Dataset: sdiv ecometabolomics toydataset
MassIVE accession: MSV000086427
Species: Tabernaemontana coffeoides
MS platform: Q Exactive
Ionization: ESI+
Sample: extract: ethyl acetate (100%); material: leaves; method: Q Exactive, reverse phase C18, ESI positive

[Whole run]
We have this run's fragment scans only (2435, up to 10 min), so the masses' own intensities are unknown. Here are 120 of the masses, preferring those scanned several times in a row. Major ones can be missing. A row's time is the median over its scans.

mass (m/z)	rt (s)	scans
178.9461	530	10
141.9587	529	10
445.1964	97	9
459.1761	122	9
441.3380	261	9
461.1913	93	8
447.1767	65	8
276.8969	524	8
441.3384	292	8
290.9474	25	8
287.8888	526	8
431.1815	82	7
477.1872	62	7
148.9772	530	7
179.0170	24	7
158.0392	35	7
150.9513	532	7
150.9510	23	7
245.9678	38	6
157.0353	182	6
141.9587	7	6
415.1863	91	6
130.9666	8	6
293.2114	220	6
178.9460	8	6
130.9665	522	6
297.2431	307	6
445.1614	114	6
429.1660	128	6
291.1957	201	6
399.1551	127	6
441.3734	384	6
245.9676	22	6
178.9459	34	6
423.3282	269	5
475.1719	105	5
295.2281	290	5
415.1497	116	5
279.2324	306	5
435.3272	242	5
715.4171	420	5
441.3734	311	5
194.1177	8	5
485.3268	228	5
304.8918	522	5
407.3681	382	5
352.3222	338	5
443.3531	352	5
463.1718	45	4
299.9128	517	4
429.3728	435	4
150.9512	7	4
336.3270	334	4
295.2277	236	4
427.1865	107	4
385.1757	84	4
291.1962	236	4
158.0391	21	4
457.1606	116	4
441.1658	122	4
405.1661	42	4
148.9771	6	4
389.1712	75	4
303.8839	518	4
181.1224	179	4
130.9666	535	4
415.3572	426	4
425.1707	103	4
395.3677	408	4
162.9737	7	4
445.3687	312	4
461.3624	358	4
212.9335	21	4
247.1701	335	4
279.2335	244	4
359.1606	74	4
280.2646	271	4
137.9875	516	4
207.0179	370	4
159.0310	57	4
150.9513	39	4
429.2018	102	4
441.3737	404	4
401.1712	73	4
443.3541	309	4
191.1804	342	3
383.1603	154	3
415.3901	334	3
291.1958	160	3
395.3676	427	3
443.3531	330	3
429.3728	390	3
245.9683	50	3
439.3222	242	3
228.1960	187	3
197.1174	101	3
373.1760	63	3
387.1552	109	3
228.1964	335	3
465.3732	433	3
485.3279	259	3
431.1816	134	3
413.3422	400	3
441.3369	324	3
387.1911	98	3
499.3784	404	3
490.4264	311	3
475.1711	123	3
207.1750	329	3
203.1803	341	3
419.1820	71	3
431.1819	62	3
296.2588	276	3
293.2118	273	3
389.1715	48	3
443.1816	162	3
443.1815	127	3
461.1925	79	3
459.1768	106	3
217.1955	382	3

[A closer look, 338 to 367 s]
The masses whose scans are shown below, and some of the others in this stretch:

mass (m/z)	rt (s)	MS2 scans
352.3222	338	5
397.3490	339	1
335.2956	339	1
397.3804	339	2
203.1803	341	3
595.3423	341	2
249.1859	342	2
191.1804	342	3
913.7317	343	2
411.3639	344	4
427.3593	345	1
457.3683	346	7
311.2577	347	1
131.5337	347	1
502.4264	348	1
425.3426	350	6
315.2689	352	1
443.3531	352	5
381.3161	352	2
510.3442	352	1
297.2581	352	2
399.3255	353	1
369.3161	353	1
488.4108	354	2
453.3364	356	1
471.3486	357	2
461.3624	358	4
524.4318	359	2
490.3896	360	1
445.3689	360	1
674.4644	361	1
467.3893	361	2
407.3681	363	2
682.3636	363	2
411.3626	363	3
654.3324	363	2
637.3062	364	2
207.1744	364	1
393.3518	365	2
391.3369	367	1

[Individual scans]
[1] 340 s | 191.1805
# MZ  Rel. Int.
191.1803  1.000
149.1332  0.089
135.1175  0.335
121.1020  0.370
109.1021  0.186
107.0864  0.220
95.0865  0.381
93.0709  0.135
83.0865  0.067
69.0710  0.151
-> Ion formula C14H23+; adduct and structure open.
Peak assignments: 69.0710 = C5H9+ | 83.0865 = C6H11+ | 93.0709 = C7H9+ | 95.0865 = C7H11+ | 107.0864 = C8H11+ | 109.1021 = C8H13+ | 135.1175 = C10H15+ | 149.1332 = C11H17+ | 191.1803 = C14H23+ (precursor)

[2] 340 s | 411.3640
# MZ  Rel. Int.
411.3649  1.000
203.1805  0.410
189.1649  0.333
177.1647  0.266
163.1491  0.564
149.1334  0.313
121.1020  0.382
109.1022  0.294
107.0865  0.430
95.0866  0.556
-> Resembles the [M+H-H2O]+ spectrum of Katonic acid methyl ester (COC(=O)C1(C)CCC2(C)CCC3(C)C(=CCC4C5(C)CCC(O)C(C)(C)C5CCC43C)C2C1, m/z 453.3727); the precursor differs by -C2H2O. That gives C29H47O+.
Peak assignments: 95.0866 = C7H11+ | 107.0865 = C8H11+ | 109.1022 = C8H13+ | 149.1334 = C11H17+ | 163.1491 = C12H19+ | 177.1647 = C13H21+ | 189.1649 = C14H21+ | 203.1805 = C15H23+ | 411.3649 = C29H47O+ (precursor)

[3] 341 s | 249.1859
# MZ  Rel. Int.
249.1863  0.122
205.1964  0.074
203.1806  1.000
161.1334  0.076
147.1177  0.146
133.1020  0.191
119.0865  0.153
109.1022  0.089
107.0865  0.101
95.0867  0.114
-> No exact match. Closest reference: b-Caryophyllene oxide, C=C1CCC2OC2(C)CCC2C1CC2(C)C ([M+H]+ 221.1900), shifted by +27.9949 (+CO). Formula C16H24O2, [M+H]+. The scaffold is a hypothesis.
Peak assignments: 95.0867 = C7H11+ | 107.0865 = C8H11+ | 109.1022 = C8H13+ | 119.0865 = C9H11+ | 133.1020 = C10H13+ | 147.1177 = C11H15+ | 161.1334 = C12H17+ | 203.1806 = C15H23+ | 249.1863 = C16H25O2+ (precursor)

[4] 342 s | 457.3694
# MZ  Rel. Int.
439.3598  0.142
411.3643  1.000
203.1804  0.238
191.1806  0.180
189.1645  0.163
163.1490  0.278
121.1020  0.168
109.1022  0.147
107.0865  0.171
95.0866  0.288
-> Ion C30H49O3+, likely [M+H]+ of C30H48O3; structure open. Likely class: Prenol lipids.
Peak assignments: 95.0866 = C7H11+ | 107.0865 = C8H11+ | 109.1022 = C8H13+ | 163.1490 = C12H19+ | 189.1645 = C14H21+ | 191.1806 = C14H23+ | 203.1804 = C15H23+ | 411.3643 = C29H47O+ | 439.3598 = C30H47O2+

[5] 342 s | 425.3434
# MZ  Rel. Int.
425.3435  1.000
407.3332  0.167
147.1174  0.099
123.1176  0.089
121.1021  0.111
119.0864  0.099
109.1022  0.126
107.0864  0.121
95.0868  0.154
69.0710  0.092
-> Ion formula C29H45O2+; adduct and structure open.
Peak assignments: 69.0710 = C5H9+ | 95.0868 = C7H11+ | 107.0864 = C8H11+ | 109.1022 = C8H13+ | 119.0864 = C9H11+ | 123.1176 = C9H15+ | 147.1174 = C11H15+ | 407.3332 = C29H43O+ | 425.3435 = C29H45O2+ (precursor)

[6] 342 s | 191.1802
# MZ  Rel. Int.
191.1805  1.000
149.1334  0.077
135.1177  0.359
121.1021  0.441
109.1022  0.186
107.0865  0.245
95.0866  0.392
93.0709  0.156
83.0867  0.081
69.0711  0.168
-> Ion formula C14H23+; adduct and structure open.
Peak assignments: 69.0711 = C5H9+ | 83.0867 = C6H11+ | 93.0709 = C7H9+ | 95.0866 = C7H11+ | 107.0865 = C8H11+ | 109.1022 = C8H13+ | 135.1177 = C10H15+ | 149.1334 = C11H17+ | 191.1805 = C14H23+ (precursor)

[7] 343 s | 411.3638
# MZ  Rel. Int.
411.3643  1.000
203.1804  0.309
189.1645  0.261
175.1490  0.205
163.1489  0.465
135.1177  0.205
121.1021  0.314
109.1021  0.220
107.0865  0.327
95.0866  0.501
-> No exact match. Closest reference: Katonic acid methyl ester, COC(=O)C1(C)CCC2(C)CCC3(C)C(=CCC4C5(C)CCC(O)C(C)(C)C5CCC43C)C2C1 ([M+H-H2O]+ 453.3727), shifted by -42.0106 (-C2H2O). That gives C29H47O+.
Peak assignments: 95.0866 = C7H11+ | 107.0865 = C8H11+ | 109.1021 = C8H13+ | 135.1177 = C10H15+ | 163.1489 = C12H19+ | 175.1490 = C13H19+ | 189.1645 = C14H21+ | 203.1804 = C15H23+ | 411.3643 = C29H47O+ (precursor)

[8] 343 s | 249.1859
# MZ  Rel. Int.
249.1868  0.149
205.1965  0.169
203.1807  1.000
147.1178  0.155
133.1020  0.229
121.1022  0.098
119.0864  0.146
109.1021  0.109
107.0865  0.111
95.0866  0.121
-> Ion formula C16H25O2+; adduct and structure open.
Peak assignments: 95.0866 = C7H11+ | 107.0865 = C8H11+ | 109.1021 = C8H13+ | 119.0864 = C9H11+ | 133.1020 = C10H13+ | 147.1178 = C11H15+ | 203.1807 = C15H23+ | 205.1965 = C15H25+ | 249.1868 = C16H25O2+ (precursor)

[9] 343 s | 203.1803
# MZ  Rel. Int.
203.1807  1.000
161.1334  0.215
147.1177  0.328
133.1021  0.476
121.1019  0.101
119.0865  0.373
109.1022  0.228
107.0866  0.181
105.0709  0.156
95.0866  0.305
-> Ion formula C15H23+; adduct and structure open.
Peak assignments: 95.0866 = C7H11+ | 105.0709 = C8H9+ | 107.0866 = C8H11+ | 109.1022 = C8H13+ | 119.0865 = C9H11+ | 133.1021 = C10H13+ | 147.1177 = C11H15+ | 161.1334 = C12H17+ | 203.1807 = C15H23+ (precursor)

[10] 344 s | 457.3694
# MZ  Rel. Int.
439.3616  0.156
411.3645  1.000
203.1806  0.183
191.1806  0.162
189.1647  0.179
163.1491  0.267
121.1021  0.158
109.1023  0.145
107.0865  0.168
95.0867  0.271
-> Ion C30H49O3+, likely [M+H]+ of C30H48O3; structure open. Likely class: Prenol lipids.
Peak assignments: 95.0867 = C7H11+ | 107.0865 = C8H11+ | 109.1023 = C8H13+ | 163.1491 = C12H19+ | 189.1647 = C14H21+ | 191.1806 = C14H23+ | 203.1806 = C15H23+ | 411.3645 = C29H47O+ | 439.3616 = C30H47O2+

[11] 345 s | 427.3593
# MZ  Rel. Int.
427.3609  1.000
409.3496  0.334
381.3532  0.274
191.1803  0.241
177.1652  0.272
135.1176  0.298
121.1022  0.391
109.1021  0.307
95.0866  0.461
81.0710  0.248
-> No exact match. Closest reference: Protopanaxadiol, CC(C)=CCCC(C)(O)C1CCC2(C)C1C(O)CC1C3(C)CCC(O)C(C)(C)C3CCC12C ([M+H-H2O]+ 443.3884), shifted by -16.0313 (-CH4). Ion formula C29H47O2+. Treat the relationship as a lead only.
Peak assignments: 81.0710 = C6H9+ | 95.0866 = C7H11+ | 109.1021 = C8H13+ | 135.1176 = C10H15+ | 177.1652 = C13H21+ | 191.1803 = C14H23+ | 409.3496 = C29H45O+ | 427.3609 = C29H47O2+ (precursor)

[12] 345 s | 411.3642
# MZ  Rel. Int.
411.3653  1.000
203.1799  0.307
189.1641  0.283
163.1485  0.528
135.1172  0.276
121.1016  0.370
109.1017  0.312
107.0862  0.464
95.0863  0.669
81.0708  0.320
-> Ion formula C29H47O+; adduct and structure open. Likely class: Prenol lipids.
Peak assignments: 81.0708 = C6H9+ | 95.0863 = C7H11+ | 107.0862 = C8H11+ | 109.1017 = C8H13+ | 135.1172 = C10H15+ | 163.1485 = C12H19+ | 189.1641 = C14H21+ | 203.1799 = C15H23+ | 411.3653 = C29H47O+ (precursor)

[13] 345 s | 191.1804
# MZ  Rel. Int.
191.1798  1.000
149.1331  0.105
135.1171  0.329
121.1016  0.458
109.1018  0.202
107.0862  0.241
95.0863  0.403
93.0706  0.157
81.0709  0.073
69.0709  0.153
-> Ion formula C14H23+; adduct and structure open.
Peak assignments: 69.0709 = C5H9+ | 81.0709 = C6H9+ | 93.0706 = C7H9+ | 95.0863 = C7H11+ | 107.0862 = C8H11+ | 109.1018 = C8H13+ | 135.1171 = C10H15+ | 149.1331 = C11H17+ | 191.1798 = C14H23+ (precursor)

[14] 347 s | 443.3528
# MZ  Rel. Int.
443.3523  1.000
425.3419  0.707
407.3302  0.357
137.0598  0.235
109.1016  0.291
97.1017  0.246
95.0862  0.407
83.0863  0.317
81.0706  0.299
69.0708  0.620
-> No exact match. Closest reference: cholestan-6-oxo-3,5-diol (LMST01010126), CC(C)CCCC(C)C1CCC2C3CC(=O)C4(O)CC(O)CCC4(C)C3CCC12C ([M+H-H2O]+ 401.3414), shifted by +42.0106 (+C2H2O). Ion formula C29H47O3+. The scaffold is a hypothesis.
Peak assignments: 69.0708 = C5H9+ | 81.0706 = C6H9+ | 83.0863 = C6H11+ | 95.0862 = C7H11+ | 97.1017 = C7H13+ | 109.1016 = C8H13+ | 407.3302 = C29H43O+ | 425.3419 = C29H45O2+ | 443.3523 = C29H47O3+ (precursor)

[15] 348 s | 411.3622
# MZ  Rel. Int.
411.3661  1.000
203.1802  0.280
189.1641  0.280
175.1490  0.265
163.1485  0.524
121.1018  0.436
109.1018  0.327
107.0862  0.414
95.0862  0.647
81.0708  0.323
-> Ion formula C29H47O+; adduct and structure open. Likely class: Prenol lipids.
Peak assignments: 81.0708 = C6H9+ | 95.0862 = C7H11+ | 107.0862 = C8H11+ | 109.1018 = C8H13+ | 163.1485 = C12H19+ | 175.1490 = C13H19+ | 189.1641 = C14H21+ | 203.1802 = C15H23+ | 411.3661 = C29H47O+ (precursor)

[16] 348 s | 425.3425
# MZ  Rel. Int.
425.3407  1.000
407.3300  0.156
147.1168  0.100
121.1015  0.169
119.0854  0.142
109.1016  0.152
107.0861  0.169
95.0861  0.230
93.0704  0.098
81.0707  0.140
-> Ion formula C29H45O2+; adduct and structure open.
Peak assignments: 81.0707 = C6H9+ | 93.0704 = C7H9+ | 95.0861 = C7H11+ | 107.0861 = C8H11+ | 109.1016 = C8H13+ | 119.0854 = C9H11+ | 147.1168 = C11H15+ | 407.3300 = C29H43O+ | 425.3407 = C29H45O2+ (precursor)

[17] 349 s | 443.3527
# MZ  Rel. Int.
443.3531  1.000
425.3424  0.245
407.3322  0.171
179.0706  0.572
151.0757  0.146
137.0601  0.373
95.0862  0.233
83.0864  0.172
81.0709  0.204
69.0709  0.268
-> Ion formula C29H47O3+; adduct and structure open.
Peak assignments: 69.0709 = C5H9+ | 81.0709 = C6H9+ | 83.0864 = C6H11+ | 95.0862 = C7H11+ | 137.0601 = C8H9O2+ | 151.0757 = C9H11O2+ | 179.0706 = C10H11O3+ | 407.3322 = C29H43O+ | 425.3424 = C29H45O2+ | 443.3531 = C29H47O3+ (precursor)

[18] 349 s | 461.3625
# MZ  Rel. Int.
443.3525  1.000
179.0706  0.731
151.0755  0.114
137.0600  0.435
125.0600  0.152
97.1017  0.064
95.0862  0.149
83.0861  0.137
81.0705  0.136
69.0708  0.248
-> Ion formula C29H49O4+; adduct and structure open. Likely class: Prenol lipids.
Peak assignments: 69.0708 = C5H9+ | 81.0705 = C6H9+ | 83.0861 = C6H11+ | 95.0862 = C7H11+ | 97.1017 = C7H13+ | 125.0600 = C7H9O2+ | 137.0600 = C8H9O2+ | 151.0755 = C9H11O2+ | 179.0706 = C10H11O3+ | 443.3525 = C29H47O3+

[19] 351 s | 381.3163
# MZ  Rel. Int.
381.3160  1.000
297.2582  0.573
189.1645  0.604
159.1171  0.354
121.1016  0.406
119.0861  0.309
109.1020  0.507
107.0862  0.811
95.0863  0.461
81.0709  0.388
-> Ion formula C27H41O+; adduct and structure open.
Peak assignments: 81.0709 = C6H9+ | 95.0863 = C7H11+ | 107.0862 = C8H11+ | 109.1020 = C8H13+ | 119.0861 = C9H11+ | 159.1171 = C12H15+ | 189.1645 = C14H21+ | 297.2582 = C22H33+ | 381.3160 = C27H41O+ (precursor)

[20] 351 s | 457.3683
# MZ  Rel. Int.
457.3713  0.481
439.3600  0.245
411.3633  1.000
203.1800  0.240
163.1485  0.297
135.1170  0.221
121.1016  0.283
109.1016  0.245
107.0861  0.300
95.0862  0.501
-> Ion C30H49O3+, likely [M+H]+ of C30H48O3; structure open. Likely class: Prenol lipids.
Peak assignments: 95.0862 = C7H11+ | 107.0861 = C8H11+ | 109.1016 = C8H13+ | 135.1170 = C10H15+ | 163.1485 = C12H19+ | 203.1800 = C15H23+ | 411.3633 = C29H47O+ | 439.3600 = C30H47O2+ | 457.3713 = C30H49O3+ (precursor)

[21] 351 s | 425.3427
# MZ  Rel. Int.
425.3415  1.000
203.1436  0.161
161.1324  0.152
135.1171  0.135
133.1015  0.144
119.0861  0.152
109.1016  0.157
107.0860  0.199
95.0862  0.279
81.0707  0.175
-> Ion formula C29H45O2+; adduct and structure open.
Peak assignments: 81.0707 = C6H9+ | 95.0862 = C7H11+ | 107.0860 = C8H11+ | 109.1016 = C8H13+ | 119.0861 = C9H11+ | 133.1015 = C10H13+ | 135.1171 = C10H15+ | 161.1324 = C12H17+ | 203.1436 = C14H19O+ | 425.3415 = C29H45O2+ (precursor)

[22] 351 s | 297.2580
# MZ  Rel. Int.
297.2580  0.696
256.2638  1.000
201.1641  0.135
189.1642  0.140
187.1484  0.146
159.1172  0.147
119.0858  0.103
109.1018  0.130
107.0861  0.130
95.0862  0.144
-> Ion formula C22H33+; adduct and structure open. This ion alone may not settle the call.
Peak assignments: 95.0862 = C7H11+ | 107.0861 = C8H11+ | 109.1018 = C8H13+ | 119.0858 = C9H11+ | 159.1172 = C12H15+ | 187.1484 = C14H19+ | 189.1642 = C14H21+ | 201.1641 = C15H21+ | 297.2580 = C22H33+ (precursor)

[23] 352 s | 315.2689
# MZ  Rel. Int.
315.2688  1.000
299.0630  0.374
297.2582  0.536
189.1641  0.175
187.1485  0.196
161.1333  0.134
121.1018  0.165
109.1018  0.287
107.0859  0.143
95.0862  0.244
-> Ion formula C22H35O+; adduct and structure open. Likely class: Steroids and steroid derivatives.
Peak assignments: 95.0862 = C7H11+ | 107.0859 = C8H11+ | 109.1018 = C8H13+ | 161.1333 = C12H17+ | 187.1485 = C14H19+ | 189.1641 = C14H21+ | 297.2582 = C22H33+ | 315.2688 = C22H35O+ (precursor)

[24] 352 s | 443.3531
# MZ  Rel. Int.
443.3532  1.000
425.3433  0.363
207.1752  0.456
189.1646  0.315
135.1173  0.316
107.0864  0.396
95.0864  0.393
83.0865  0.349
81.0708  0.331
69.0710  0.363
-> Level 3: related to the [M+H-2H2O]+ ion of Protopanaxatriol, CC(C)=CCCC(C)(O)C1CCC2(C)C1C(O)CC1C3(C)CCC(O)C(C)(C)C3C(O)CC12C, with +O -CH2 (+1.9793 Da). Ion formula C29H47O3+. The link is tentative.
Peak assignments: 69.0710 = C5H9+ | 81.0708 = C6H9+ | 83.0865 = C6H11+ | 95.0864 = C7H11+ | 107.0864 = C8H11+ | 135.1173 = C10H15+ | 189.1646 = C14H21+ | 207.1752 = C14H23O+ | 425.3433 = C29H45O2+ | 443.3532 = C29H47O3+ (precursor)

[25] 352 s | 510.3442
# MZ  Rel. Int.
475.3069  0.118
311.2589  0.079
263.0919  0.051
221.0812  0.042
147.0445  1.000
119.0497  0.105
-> Ion C28H48NO7+, likely [M+NH4]+ of C28H44O7; structure open.
Peak assignments: 119.0497 = C8H7O+ | 147.0445 = C9H7O2+ | 221.0812 = C12H13O4+ | 263.0919 = C14H15O5+ | 311.2589 = C19H35O3+ | 475.3069 = C28H43O6+

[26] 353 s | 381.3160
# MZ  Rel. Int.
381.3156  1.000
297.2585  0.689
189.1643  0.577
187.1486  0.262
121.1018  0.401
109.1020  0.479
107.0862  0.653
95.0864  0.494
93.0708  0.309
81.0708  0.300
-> Ion formula C27H41O+; adduct and structure open.
Peak assignments: 81.0708 = C6H9+ | 93.0708 = C7H9+ | 95.0864 = C7H11+ | 107.0862 = C8H11+ | 109.1020 = C8H13+ | 187.1486 = C14H19+ | 189.1643 = C14H21+ | 297.2585 = C22H33+ | 381.3156 = C27H41O+ (precursor)

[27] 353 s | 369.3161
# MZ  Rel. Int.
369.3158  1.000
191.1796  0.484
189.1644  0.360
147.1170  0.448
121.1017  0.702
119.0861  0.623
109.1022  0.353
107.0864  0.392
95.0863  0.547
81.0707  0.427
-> Ion formula C26H41O+; adduct and structure open.
Peak assignments: 81.0707 = C6H9+ | 95.0863 = C7H11+ | 107.0864 = C8H11+ | 109.1022 = C8H13+ | 119.0861 = C9H11+ | 147.1170 = C11H15+ | 189.1644 = C14H21+ | 191.1796 = C14H23+ | 369.3158 = C26H41O+ (precursor)

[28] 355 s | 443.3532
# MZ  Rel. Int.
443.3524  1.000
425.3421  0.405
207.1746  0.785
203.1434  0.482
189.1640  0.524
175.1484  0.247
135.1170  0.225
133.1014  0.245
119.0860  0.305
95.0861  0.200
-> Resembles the [M+H-2H2O]+ spectrum of Protopanaxatriol (CC(C)=CCCC(C)(O)C1CCC2(C)C1C(O)CC1C3(C)CCC(O)C(C)(C)C3C(O)CC12C, m/z 441.3727); the precursor differs by +O -CH2. Ion formula C29H47O3+. The scaffold is a hypothesis.
Peak assignments: 95.0861 = C7H11+ | 119.0860 = C9H11+ | 133.1014 = C10H13+ | 135.1170 = C10H15+ | 175.1484 = C13H19+ | 189.1640 = C14H21+ | 203.1434 = C14H19O+ | 207.1746 = C14H23O+ | 425.3421 = C29H45O2+ | 443.3524 = C29H47O3+ (precursor)

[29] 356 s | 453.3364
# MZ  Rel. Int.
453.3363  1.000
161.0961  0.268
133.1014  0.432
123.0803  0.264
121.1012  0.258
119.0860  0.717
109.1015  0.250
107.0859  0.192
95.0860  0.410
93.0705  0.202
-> Ion formula C30H45O3+; adduct and structure open.
Peak assignments: 93.0705 = C7H9+ | 95.0860 = C7H11+ | 107.0859 = C8H11+ | 109.1015 = C8H13+ | 119.0860 = C9H11+ | 123.0803 = C8H11O+ | 133.1014 = C10H13+ | 161.0961 = C11H13O+ | 453.3363 = C30H45O3+ (precursor)

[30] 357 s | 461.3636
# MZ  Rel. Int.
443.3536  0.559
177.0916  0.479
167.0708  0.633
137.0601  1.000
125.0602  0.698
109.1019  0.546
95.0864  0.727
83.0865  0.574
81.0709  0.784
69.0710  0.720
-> Ion formula C29H49O4+; adduct and structure open.
Peak assignments: 69.0710 = C5H9+ | 81.0709 = C6H9+ | 83.0865 = C6H11+ | 95.0864 = C7H11+ | 109.1019 = C8H13+ | 125.0602 = C7H9O2+ | 137.0601 = C8H9O2+ | 167.0708 = C9H11O3+ | 177.0916 = C11H13O2+ | 443.3536 = C29H47O3+

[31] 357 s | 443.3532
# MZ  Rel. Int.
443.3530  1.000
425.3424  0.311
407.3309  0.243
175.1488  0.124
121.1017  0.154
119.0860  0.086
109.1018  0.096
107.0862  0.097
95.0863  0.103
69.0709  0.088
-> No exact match. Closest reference: cholestan-6-oxo-3,5-diol (LMST01010126), CC(C)CCCC(C)C1CCC2C3CC(=O)C4(O)CC(O)CCC4(C)C3CCC12C ([M+H-H2O]+ 401.3414), shifted by +42.0106 (+C2H2O). That gives C29H47O3+. The scaffold is a hypothesis.
Peak assignments: 69.0709 = C5H9+ | 95.0863 = C7H11+ | 107.0862 = C8H11+ | 109.1018 = C8H13+ | 119.0860 = C9H11+ | 407.3309 = C29H43O+ | 425.3424 = C29H45O2+ | 443.3530 = C29H47O3+ (precursor)

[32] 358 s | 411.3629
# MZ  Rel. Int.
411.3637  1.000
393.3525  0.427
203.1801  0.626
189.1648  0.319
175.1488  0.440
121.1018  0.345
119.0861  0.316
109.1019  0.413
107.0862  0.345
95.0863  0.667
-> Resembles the [M+H]+ spectrum of 17(21)-Hopen-6-one (CC(C)C1=C2CCC3(C)C(CCC4C5(C)CCCC(C)(C)C5C(=O)CC43C)C2(C)CC1, m/z 425.3778); the precursor differs by -CH2. Formula C29H46O, [M+H]+. Probably one CH2 fewer (demethylated form or lower homolog); the site is not known. The scaffold is a hypothesis.
Peak assignments: 95.0863 = C7H11+ | 107.0862 = C8H11+ | 109.1019 = C8H13+ | 119.0861 = C9H11+ | 175.1488 = C13H19+ | 189.1648 = C14H21+ | 203.1801 = C15H23+ | 393.3525 = C29H45+ | 411.3637 = C29H47O+ (precursor)

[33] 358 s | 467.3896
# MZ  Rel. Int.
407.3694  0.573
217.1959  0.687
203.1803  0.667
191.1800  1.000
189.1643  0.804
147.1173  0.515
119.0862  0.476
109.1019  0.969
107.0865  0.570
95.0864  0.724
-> Ion formula C32H51O2+; adduct and structure open. Likely class: Prenol lipids.
Peak assignments: 95.0864 = C7H11+ | 107.0865 = C8H11+ | 109.1019 = C8H13+ | 119.0862 = C9H11+ | 147.1173 = C11H15+ | 189.1643 = C14H21+ | 191.1800 = C14H23+ | 203.1803 = C15H23+ | 217.1959 = C16H25+ | 407.3694 = C30H47+

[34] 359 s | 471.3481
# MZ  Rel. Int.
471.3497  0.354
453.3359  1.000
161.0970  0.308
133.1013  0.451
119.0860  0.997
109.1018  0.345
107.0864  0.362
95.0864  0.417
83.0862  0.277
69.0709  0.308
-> Ion formula C30H47O4+; adduct and structure open.
Peak assignments: 69.0709 = C5H9+ | 83.0862 = C6H11+ | 95.0864 = C7H11+ | 107.0864 = C8H11+ | 109.1018 = C8H13+ | 119.0860 = C9H11+ | 133.1013 = C10H13+ | 161.0970 = C11H13O+ | 453.3359 = C30H45O3+ | 471.3497 = C30H47O4+ (precursor)

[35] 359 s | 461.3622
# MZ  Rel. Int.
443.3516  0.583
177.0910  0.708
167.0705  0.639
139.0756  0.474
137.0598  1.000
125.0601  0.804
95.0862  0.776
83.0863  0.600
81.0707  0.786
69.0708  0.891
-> Ion formula C29H49O4+; adduct and structure open.
Peak assignments: 69.0708 = C5H9+ | 81.0707 = C6H9+ | 83.0863 = C6H11+ | 95.0862 = C7H11+ | 125.0601 = C7H9O2+ | 137.0598 = C8H9O2+ | 139.0756 = C8H11O2+ | 167.0705 = C9H11O3+ | 177.0910 = C11H13O2+ | 443.3516 = C29H47O3+

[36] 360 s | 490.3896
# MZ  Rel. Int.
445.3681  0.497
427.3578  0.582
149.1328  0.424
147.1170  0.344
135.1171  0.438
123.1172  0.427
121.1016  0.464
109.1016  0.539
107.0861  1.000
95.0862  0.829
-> Ion C30H52NO4+, likely [M+NH4]+ of C30H48O4; structure open. Likely class: Prenol lipids.
Peak assignments: 95.0862 = C7H11+ | 107.0861 = C8H11+ | 109.1016 = C8H13+ | 123.1172 = C9H15+ | 135.1171 = C10H15+ | 147.1170 = C11H15+ | 149.1328 = C11H17+ | 427.3578 = C29H47O2+ | 445.3681 = C29H49O3+

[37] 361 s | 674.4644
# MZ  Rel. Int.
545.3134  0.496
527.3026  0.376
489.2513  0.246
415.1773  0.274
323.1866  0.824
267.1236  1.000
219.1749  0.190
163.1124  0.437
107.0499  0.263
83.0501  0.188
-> [M+NH4]+ of C39H60O8, probably CC(C)(C)c1cc(CCC(=O)OCC(CO)(CO)COC(=O)CCc2cc(C(C)(C)C)c(O)c(C(C)(C)C)c2)cc(C(C)(C)C)c1O. Likely class: Benzene and substituted derivatives.
Peak assignments: 83.0501 = C5H7O+ | 107.0499 = C7H7O+ hydroxybenzyl | 163.1124 = C11H15O+ | 219.1749 = C15H23O+ | 267.1236 = C14H19O5+ | 323.1866 = C18H27O5+ | 489.2513 = C27H37O8+ | 545.3134 = C31H45O8+
Candidates for C39H60O8 [M+NH4]+, with the chance of each: 0.77 CC(C)(C)c1cc(CCC(=O)OCC(CO)(CO)COC(=O)CCc2cc(C(C)(C)C)c(O)c(C(C)(C)C)c2)cc(C(C)(C)C)c1O | 0.23 something else

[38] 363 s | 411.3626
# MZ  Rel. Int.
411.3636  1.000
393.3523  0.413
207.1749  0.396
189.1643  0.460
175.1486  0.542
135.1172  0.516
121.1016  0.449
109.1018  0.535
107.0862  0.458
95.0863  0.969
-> Ion formula C29H47O+; adduct and structure open. Likely class: Steroids and steroid derivatives.
Peak assignments: 95.0863 = C7H11+ | 107.0862 = C8H11+ | 109.1018 = C8H13+ | 135.1172 = C10H15+ | 175.1486 = C13H19+ | 189.1643 = C14H21+ | 207.1749 = C14H23O+ | 393.3523 = C29H45+ | 411.3636 = C29H47O+ (precursor)

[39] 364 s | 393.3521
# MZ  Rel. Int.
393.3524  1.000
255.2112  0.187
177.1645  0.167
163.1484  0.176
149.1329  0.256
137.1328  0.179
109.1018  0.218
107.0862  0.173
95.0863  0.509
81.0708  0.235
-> Ion formula C29H45+; adduct and structure open.
Peak assignments: 81.0708 = C6H9+ | 95.0863 = C7H11+ | 107.0862 = C8H11+ | 109.1018 = C8H13+ | 137.1328 = C10H17+ | 149.1329 = C11H17+ | 163.1484 = C12H19+ | 177.1645 = C13H21+ | 255.2112 = C19H27+ | 393.3524 = C29H45+ (precursor)

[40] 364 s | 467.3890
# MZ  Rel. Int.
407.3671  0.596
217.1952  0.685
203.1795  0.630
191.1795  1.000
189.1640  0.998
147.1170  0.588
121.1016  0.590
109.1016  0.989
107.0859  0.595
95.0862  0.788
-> Ion formula C32H51O2+; adduct and structure open. Likely class: Prenol lipids.
Peak assignments: 95.0862 = C7H11+ | 107.0859 = C8H11+ | 109.1016 = C8H13+ | 147.1170 = C11H15+ | 189.1640 = C14H21+ | 191.1795 = C14H23+ | 203.1795 = C15H23+ | 217.1952 = C16H25+ | 407.3671 = C30H47+

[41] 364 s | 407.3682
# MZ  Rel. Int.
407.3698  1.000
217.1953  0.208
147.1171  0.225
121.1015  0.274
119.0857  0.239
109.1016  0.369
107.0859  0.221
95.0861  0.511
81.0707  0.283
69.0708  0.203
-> Ion formula C30H47+; adduct and structure open.
Peak assignments: 69.0708 = C5H9+ | 81.0707 = C6H9+ | 95.0861 = C7H11+ | 107.0859 = C8H11+ | 109.1016 = C8H13+ | 119.0857 = C9H11+ | 147.1171 = C11H15+ | 217.1953 = C16H25+ | 407.3698 = C30H47+ (precursor)

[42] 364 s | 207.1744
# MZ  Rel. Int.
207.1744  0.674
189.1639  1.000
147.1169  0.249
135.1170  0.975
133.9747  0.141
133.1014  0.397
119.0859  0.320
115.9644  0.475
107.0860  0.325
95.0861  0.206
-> Ion formula C14H23O+; adduct and structure open.
Peak assignments: 95.0861 = C7H11+ | 107.0860 = C8H11+ | 119.0859 = C9H11+ | 133.1014 = C10H13+ | 135.1170 = C10H15+ | 147.1169 = C11H15+ | 189.1639 = C14H21+ | 207.1744 = C14H23O+ (precursor)

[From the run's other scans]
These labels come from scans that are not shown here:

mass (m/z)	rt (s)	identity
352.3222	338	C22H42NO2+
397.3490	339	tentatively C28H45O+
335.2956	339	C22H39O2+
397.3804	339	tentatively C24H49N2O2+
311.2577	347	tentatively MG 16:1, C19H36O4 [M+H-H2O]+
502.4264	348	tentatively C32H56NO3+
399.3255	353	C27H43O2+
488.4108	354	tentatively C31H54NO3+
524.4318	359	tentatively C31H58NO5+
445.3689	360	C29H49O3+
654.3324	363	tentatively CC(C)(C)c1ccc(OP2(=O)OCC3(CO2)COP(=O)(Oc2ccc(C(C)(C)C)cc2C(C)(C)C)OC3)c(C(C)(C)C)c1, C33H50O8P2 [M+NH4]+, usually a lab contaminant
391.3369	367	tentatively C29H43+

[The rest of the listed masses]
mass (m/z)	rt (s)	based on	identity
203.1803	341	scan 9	C15H23+
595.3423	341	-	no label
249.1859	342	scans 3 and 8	probably C16H24O2 [M+H]+
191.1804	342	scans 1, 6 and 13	C14H23+
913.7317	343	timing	probably [2M+H]+ of the molecule that gives 457.3683 (C30H48O3)
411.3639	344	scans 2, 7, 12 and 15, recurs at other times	C29H47O+ (perhaps background, or a peak's tail)
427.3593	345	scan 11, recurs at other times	C29H47O2+ (perhaps background, or a peak's tail)
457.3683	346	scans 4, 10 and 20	probably C30H48O3 [M+H]+
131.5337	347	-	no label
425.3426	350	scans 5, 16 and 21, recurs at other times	C29H45O2+ (perhaps background, or a peak's tail)
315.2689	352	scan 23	C22H35O+
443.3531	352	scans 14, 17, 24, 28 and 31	C29H47O3+
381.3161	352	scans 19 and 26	C27H41O+
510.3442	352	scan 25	probably C28H44O7 [M+NH4]+
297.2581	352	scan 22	probably C22H33+
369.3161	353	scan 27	C26H41O+
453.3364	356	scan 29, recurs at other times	C30H45O3+ (perhaps background, or a peak's tail)
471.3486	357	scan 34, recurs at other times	C30H47O4+ (perhaps background, or a peak's tail)
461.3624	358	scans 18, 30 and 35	C29H49O4+
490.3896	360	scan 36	probably C30H48O4 [M+NH4]+
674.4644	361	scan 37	likely CC(C)(C)c1cc(CCC(=O)OCC(CO)(CO)COC(=O)CCc2cc(C(C)(C)C)c(O)c(C(C)(C)C)c2)cc(C(C)(C)C)c1O, C39H60O8 [M+NH4]+, usually a lab contaminant
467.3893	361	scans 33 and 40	C32H51O2+
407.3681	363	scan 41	C30H47+
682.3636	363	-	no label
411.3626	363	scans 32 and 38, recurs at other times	probably C29H46O [M+H]+ (perhaps background, or a peak's tail)
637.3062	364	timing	probably [M+H]+ of the molecule that gives 654.3324 (C33H50O8P2), usually a lab contaminant
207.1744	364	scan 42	C14H23O+
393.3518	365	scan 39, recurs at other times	C29H45+ (perhaps background, or a peak's tail)

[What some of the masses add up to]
- At 346 s, 2 masses probably come from one molecule, C30H48O3: 457.3683 [M+H]+ and 913.7317 [2M+H]+.
- At 363 s, 2 masses probably come from one molecule, tentatively CC(C)(C)c1ccc(OP2(=O)OCC3(CO2)COP(=O)(Oc2ccc(C(C)(C)C)cc2C(C)(C)C)OC3)c(C(C)(C)C)c1 (C33H50O8P2), usually a lab contaminant: 654.3324 [M+NH4]+ and 637.3062 [M+H]+.